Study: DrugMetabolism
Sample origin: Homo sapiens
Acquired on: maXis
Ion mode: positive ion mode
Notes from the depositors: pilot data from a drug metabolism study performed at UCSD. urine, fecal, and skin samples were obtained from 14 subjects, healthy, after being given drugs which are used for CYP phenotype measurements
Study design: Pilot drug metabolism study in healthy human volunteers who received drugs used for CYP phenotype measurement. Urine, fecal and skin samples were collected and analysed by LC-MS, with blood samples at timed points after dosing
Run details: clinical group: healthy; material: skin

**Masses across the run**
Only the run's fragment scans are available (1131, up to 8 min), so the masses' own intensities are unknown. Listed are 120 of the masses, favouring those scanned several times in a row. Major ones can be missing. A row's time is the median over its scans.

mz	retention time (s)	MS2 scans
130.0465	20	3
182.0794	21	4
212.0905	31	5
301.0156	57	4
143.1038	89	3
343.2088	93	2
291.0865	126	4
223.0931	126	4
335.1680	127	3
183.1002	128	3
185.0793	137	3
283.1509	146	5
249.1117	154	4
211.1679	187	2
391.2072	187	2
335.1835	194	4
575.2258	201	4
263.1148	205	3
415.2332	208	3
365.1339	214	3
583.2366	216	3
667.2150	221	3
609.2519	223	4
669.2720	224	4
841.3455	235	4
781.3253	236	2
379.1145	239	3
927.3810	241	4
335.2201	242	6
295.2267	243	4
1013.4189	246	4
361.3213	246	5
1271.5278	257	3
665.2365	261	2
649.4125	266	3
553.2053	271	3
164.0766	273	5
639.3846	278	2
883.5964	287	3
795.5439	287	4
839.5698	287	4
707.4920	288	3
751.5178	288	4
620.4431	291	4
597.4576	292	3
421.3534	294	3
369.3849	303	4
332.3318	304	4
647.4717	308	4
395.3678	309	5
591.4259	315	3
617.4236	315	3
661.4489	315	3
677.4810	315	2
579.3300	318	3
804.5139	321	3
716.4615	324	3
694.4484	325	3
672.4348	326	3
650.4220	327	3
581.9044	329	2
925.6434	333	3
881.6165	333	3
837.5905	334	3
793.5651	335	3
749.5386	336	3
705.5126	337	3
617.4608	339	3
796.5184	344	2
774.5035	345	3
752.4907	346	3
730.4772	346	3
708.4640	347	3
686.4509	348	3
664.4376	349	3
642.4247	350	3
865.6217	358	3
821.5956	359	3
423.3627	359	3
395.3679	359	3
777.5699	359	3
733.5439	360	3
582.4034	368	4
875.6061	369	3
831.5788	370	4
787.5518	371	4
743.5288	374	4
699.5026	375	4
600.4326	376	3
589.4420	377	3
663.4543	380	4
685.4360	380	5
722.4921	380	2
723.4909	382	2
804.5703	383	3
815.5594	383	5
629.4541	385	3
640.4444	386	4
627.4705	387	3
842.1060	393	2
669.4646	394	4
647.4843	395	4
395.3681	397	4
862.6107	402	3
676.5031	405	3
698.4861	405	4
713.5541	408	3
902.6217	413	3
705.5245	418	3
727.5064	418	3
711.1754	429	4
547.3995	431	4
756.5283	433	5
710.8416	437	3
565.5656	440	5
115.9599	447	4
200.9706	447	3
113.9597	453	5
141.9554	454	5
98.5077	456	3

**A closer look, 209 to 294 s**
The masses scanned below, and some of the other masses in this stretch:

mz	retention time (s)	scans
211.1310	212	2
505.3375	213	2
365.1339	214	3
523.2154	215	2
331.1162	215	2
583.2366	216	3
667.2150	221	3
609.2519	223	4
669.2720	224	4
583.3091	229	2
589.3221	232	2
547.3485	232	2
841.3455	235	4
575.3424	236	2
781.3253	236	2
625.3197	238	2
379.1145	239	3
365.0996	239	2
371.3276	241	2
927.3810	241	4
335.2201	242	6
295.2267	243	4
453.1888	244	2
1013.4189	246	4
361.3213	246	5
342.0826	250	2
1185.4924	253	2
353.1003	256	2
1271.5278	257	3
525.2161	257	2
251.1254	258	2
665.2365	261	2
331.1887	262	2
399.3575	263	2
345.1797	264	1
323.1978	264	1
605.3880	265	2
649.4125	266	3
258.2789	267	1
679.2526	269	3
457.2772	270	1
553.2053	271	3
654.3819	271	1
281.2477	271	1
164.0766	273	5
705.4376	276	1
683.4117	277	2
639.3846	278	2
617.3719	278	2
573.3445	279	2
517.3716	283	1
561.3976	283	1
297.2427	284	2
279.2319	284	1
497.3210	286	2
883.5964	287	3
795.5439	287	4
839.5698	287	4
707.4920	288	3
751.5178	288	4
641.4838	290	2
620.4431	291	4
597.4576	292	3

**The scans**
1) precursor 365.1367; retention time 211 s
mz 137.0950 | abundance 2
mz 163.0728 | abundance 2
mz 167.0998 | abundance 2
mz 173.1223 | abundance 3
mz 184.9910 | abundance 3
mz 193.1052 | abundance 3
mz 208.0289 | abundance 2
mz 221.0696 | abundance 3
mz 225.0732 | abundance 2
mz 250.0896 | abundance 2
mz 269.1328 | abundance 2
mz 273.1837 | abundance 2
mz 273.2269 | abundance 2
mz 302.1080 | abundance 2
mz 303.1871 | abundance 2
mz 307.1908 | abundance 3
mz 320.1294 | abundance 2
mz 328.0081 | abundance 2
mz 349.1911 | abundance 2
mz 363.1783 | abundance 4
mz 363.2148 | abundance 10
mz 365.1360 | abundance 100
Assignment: The ion is C20H22NaO5+. This ion alone may not settle the call.

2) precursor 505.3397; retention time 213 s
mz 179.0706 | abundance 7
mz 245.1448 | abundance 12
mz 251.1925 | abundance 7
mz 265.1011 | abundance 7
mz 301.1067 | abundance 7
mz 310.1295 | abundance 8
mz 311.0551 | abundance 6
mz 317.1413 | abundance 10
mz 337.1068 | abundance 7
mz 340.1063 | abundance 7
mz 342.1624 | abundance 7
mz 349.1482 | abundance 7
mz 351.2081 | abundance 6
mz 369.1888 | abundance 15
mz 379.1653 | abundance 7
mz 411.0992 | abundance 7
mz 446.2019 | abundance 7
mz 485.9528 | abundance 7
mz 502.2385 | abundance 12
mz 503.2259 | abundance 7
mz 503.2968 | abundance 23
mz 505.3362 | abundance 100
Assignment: Tentative composition C24H50NaO9+. This ion alone may not settle the call.

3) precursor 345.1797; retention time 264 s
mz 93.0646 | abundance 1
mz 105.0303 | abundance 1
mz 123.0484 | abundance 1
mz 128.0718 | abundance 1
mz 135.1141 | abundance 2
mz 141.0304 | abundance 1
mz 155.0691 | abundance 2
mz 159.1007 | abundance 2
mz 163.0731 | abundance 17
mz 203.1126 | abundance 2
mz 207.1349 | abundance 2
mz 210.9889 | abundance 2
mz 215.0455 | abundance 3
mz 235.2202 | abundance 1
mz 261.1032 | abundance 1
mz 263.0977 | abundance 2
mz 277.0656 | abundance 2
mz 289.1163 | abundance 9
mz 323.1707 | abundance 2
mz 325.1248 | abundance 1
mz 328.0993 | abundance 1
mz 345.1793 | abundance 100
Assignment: Ion C19H25N2O4+, likely [M+H]+ of C19H24N2O4; structure open. A better scan would help confirm this. Estimated probability 0.73.
Assigned peaks: m/z 93.0646 C2H9N2O2+ | m/z 105.0303 C2H5N2O3+ | m/z 128.0718 C6H10NO2+ | m/z 141.0304 C5H5N2O3+ | m/z 155.0691 C8H11O3+ | m/z 159.1007 C8H15O3+ | m/z 163.0731 C10H11O2+ | m/z 215.0455 C11H7N2O3+ | m/z 261.1032 C17H13N2O+ | m/z 289.1163 C15H17N2O4+ (loss of C4H8) | m/z 345.1793 C19H25N2O4+ precursor

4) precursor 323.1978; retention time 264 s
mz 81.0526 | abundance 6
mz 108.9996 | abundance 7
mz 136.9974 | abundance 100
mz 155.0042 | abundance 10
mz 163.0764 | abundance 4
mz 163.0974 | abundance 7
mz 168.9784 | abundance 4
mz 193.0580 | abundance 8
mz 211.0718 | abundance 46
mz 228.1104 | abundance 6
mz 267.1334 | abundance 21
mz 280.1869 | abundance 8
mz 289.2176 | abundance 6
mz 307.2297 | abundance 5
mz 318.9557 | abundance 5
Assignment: Tentative composition C15H32O5P+. A better scan would help confirm this. Much of the strong signal is not assigned to this ion.

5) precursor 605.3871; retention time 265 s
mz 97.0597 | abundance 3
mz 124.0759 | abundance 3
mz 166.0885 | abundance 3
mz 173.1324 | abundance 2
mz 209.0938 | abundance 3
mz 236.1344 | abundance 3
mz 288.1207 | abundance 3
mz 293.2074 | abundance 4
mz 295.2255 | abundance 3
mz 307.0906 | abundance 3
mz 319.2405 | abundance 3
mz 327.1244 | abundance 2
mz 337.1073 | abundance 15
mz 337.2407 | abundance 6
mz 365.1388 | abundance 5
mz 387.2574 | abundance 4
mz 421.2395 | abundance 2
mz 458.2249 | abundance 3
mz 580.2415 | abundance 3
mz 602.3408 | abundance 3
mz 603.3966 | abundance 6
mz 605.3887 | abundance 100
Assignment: Tentative composition C29H58NaO11+. This ion alone may not settle the call.

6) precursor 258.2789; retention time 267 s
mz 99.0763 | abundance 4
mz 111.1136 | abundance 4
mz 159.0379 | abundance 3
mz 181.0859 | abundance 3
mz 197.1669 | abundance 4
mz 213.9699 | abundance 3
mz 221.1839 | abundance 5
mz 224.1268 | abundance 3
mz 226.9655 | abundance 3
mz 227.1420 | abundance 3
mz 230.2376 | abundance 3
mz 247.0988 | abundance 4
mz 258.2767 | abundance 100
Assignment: Tentative composition C16H36NO+. A better scan would help confirm this.

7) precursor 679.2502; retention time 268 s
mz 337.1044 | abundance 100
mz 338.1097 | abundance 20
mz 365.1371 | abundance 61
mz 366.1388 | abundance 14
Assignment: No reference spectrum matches. Ranked ion formulas (unconfirmed): C40H39O10+, score 0.13.

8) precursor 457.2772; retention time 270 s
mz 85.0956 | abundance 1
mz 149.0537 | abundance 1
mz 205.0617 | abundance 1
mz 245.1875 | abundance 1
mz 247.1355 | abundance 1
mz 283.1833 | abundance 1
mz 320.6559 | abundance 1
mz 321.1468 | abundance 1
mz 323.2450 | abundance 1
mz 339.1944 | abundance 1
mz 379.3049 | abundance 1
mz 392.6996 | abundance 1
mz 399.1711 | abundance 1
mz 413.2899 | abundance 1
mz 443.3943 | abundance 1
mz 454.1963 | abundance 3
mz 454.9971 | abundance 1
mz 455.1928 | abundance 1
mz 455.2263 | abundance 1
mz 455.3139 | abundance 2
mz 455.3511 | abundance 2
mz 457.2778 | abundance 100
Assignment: Tentative composition C22H42NaO8+. This ion alone may not settle the call.

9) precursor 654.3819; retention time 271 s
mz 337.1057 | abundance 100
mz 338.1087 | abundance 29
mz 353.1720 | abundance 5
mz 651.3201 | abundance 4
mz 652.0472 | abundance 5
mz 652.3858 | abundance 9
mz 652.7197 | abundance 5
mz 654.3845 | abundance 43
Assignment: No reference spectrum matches. Ranked ion formulas (unconfirmed): C34H56NO11+, score 0.14.

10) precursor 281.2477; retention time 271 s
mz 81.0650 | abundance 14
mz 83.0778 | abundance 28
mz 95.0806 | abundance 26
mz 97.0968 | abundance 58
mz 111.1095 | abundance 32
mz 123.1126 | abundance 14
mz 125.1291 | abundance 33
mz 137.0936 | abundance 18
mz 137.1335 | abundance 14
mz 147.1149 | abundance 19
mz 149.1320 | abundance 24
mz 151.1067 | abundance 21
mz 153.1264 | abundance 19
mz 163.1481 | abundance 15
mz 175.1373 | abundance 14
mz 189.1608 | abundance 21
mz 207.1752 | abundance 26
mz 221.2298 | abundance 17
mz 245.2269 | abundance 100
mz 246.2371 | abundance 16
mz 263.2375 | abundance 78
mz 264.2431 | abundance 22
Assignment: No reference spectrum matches. No confident formula. Mass differences fit H2O to 263.2375, 2 H2O to 245.2269. Low-mass fragments fit 163.1481 C12H19+, 149.1320 C11H17+, 137.1335 C10H17+.

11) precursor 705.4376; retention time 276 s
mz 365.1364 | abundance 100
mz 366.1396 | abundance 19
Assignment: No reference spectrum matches. Ranked ion formulas (unconfirmed): C43H61O8+, score 0.15.

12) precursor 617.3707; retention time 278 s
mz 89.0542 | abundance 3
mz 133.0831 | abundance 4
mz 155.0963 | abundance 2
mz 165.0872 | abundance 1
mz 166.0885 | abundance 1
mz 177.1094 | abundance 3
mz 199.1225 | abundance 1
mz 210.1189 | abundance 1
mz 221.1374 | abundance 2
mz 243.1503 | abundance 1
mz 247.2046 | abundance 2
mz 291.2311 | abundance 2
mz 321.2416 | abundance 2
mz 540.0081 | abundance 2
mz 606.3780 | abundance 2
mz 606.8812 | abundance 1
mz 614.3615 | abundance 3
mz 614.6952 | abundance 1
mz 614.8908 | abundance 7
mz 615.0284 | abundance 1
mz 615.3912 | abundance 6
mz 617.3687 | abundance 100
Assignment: Tentative composition C28H57O14+. A better scan would help confirm this.

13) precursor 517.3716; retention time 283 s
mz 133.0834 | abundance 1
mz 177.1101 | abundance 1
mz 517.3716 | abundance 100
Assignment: Tentative composition C26H54NaO8+. A better scan would help confirm this.

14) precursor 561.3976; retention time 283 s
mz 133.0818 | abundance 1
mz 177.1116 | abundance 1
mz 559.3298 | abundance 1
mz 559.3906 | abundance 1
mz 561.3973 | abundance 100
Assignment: Tentative composition C28H58NaO9+. A better scan would help confirm this.

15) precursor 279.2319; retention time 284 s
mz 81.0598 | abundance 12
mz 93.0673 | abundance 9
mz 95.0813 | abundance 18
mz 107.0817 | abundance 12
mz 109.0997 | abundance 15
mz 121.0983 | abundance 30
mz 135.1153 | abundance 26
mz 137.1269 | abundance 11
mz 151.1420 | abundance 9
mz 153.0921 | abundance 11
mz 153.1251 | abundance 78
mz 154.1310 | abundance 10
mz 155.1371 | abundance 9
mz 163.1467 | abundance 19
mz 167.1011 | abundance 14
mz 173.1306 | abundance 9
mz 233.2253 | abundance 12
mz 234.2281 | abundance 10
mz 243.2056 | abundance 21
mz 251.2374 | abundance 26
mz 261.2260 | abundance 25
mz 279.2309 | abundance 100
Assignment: The ion is C18H31O2+. A better scan would help confirm this.

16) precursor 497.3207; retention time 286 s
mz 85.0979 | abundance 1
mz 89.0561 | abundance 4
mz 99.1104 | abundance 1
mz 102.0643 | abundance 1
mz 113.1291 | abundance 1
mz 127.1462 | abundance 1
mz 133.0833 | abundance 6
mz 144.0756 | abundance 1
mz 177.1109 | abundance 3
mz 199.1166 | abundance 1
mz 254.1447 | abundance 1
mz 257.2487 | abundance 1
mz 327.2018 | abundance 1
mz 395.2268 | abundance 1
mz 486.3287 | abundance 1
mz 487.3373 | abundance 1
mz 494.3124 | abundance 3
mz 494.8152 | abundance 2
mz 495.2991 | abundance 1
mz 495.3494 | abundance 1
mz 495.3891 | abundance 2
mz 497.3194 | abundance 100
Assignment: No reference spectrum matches. No confident formula. Low-mass fragments fit 127.1462 C9H19+, 102.0643 C3H8N3O+.

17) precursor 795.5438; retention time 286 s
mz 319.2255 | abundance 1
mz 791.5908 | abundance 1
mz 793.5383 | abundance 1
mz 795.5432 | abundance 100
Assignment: Tentative composition C39H80NaO14+. This ion alone may not settle the call.

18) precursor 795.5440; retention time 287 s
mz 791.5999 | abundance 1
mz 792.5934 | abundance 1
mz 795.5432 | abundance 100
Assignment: Tentative composition C39H80NaO14+. This ion alone may not settle the call.

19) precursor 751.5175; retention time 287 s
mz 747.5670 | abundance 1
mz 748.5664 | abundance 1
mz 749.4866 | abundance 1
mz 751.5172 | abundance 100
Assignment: The ion is C37H76NaO13+. This ion alone may not settle the call.

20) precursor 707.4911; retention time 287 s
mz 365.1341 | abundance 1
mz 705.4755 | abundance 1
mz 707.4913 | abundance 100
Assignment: The ion is C35H72NaO12+. This ion alone may not settle the call.

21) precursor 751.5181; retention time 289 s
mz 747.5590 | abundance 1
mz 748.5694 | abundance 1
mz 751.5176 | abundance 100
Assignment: The ion is C37H76NaO13+. This ion alone may not settle the call.

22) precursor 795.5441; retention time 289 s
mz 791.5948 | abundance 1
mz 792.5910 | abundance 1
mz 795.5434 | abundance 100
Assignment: Tentative composition C39H80NaO14+. This ion alone may not settle the call.

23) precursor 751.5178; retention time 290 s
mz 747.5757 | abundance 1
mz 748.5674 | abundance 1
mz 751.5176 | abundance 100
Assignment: The ion is C37H76NaO13+. This ion alone may not settle the call.

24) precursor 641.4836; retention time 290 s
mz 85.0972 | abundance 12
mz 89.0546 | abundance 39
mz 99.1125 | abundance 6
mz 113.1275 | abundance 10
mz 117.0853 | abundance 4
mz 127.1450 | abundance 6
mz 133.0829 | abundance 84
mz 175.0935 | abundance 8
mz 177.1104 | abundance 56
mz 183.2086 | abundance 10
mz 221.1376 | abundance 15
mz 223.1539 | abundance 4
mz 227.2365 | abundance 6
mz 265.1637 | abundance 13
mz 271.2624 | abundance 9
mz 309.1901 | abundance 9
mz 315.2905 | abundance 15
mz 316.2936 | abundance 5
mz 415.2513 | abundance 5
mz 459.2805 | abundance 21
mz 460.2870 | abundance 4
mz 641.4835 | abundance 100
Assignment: The ion is C33H69O11+. Estimated probability 0.98. Class: Organooxygen compounds.
Assigned peaks: m/z 177.1104 C8H17O4+ | m/z 183.2086 C13H27+ | m/z 221.1376 C10H21O5+ | m/z 223.1539 C10H23O5+ | m/z 227.2365 C15H31O+ | m/z 265.1637 C12H25O6+ | m/z 271.2624 C17H35O2+ | m/z 309.1901 C14H29O7+ | m/z 315.2905 C19H39O3+ | m/z 415.2513 C18H39O10+ | m/z 459.2805 C20H43O11+ | m/z 641.4835 C33H69O11+ precursor

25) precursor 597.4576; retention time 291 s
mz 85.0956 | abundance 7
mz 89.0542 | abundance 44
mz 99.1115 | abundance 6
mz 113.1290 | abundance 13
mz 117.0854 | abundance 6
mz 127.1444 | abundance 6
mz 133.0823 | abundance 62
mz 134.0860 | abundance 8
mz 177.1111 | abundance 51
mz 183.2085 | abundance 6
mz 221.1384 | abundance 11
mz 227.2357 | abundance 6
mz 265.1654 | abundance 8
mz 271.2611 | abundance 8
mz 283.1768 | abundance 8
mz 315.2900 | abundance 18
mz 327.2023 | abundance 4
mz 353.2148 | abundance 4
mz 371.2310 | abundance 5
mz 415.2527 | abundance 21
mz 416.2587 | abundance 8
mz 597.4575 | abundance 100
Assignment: Ion C31H65O10+, likely [M+H]+ of C31H64O10; structure open.

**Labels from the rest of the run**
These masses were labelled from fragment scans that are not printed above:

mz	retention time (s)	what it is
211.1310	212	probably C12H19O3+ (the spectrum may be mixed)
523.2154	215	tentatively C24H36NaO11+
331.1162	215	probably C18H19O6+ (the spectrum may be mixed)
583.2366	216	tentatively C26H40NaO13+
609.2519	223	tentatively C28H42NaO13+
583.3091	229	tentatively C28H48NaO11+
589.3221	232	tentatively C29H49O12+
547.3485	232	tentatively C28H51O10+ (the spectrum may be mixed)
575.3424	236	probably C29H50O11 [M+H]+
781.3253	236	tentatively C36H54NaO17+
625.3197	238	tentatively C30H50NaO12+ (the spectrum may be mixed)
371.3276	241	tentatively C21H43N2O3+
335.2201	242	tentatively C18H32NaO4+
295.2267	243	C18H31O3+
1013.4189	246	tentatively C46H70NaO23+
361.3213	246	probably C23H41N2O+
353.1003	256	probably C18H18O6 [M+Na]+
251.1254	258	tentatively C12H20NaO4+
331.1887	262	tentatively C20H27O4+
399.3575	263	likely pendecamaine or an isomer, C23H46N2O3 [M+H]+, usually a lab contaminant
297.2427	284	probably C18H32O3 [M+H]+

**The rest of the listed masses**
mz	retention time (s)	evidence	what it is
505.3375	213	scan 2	tentatively C24H50NaO9+
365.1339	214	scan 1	probably C20H22NaO5+
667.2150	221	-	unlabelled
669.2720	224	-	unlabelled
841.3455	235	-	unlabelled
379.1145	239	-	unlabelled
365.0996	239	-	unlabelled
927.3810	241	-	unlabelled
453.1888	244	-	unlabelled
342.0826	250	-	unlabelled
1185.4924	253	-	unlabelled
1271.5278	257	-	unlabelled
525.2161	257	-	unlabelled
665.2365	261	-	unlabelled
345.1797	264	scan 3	probably C19H24N2O4 [M+H]+
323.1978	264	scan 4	tentatively C15H32O5P+ (the spectrum may be mixed)
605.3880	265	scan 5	tentatively C29H58NaO11+
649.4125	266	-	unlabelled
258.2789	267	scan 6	tentatively C16H36NO+
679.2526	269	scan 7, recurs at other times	unlabelled (perhaps background, or a peak's tail)
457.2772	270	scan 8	tentatively C22H42NaO8+
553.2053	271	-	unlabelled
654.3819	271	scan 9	unlabelled
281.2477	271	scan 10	unlabelled
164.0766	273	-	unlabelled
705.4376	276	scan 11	unlabelled
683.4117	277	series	probably a PEG-type polymer or detergent, in a series 44.026 Da apart in neutral mass
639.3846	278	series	probably a PEG-type polymer or detergent, in a series 44.026 Da apart in neutral mass
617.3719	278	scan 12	tentatively C28H57O14+, in a PEG-type series, so probably a contaminant
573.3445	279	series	probably a PEG-type polymer or detergent, in a series 44.026 Da apart in neutral mass
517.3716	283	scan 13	tentatively C26H54NaO8+
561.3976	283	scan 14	tentatively C28H58NaO9+
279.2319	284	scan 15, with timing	probably [M+H-H2O]+ of the molecule that gives 297.2427 (C18H32O3)
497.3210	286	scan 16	unlabelled
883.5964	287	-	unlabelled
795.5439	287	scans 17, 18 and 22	tentatively C39H80NaO14+
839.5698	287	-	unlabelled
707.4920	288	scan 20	probably C35H72NaO12+
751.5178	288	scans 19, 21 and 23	probably C37H76NaO13+
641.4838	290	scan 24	C33H69O11+
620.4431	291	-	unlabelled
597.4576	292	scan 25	probably C31H64O10 [M+H]+

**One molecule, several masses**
- At 284 s, 2 masses probably come from one molecule, C18H32O3: 297.2427 [M+H]+ and 279.2319 [M+H-H2O]+.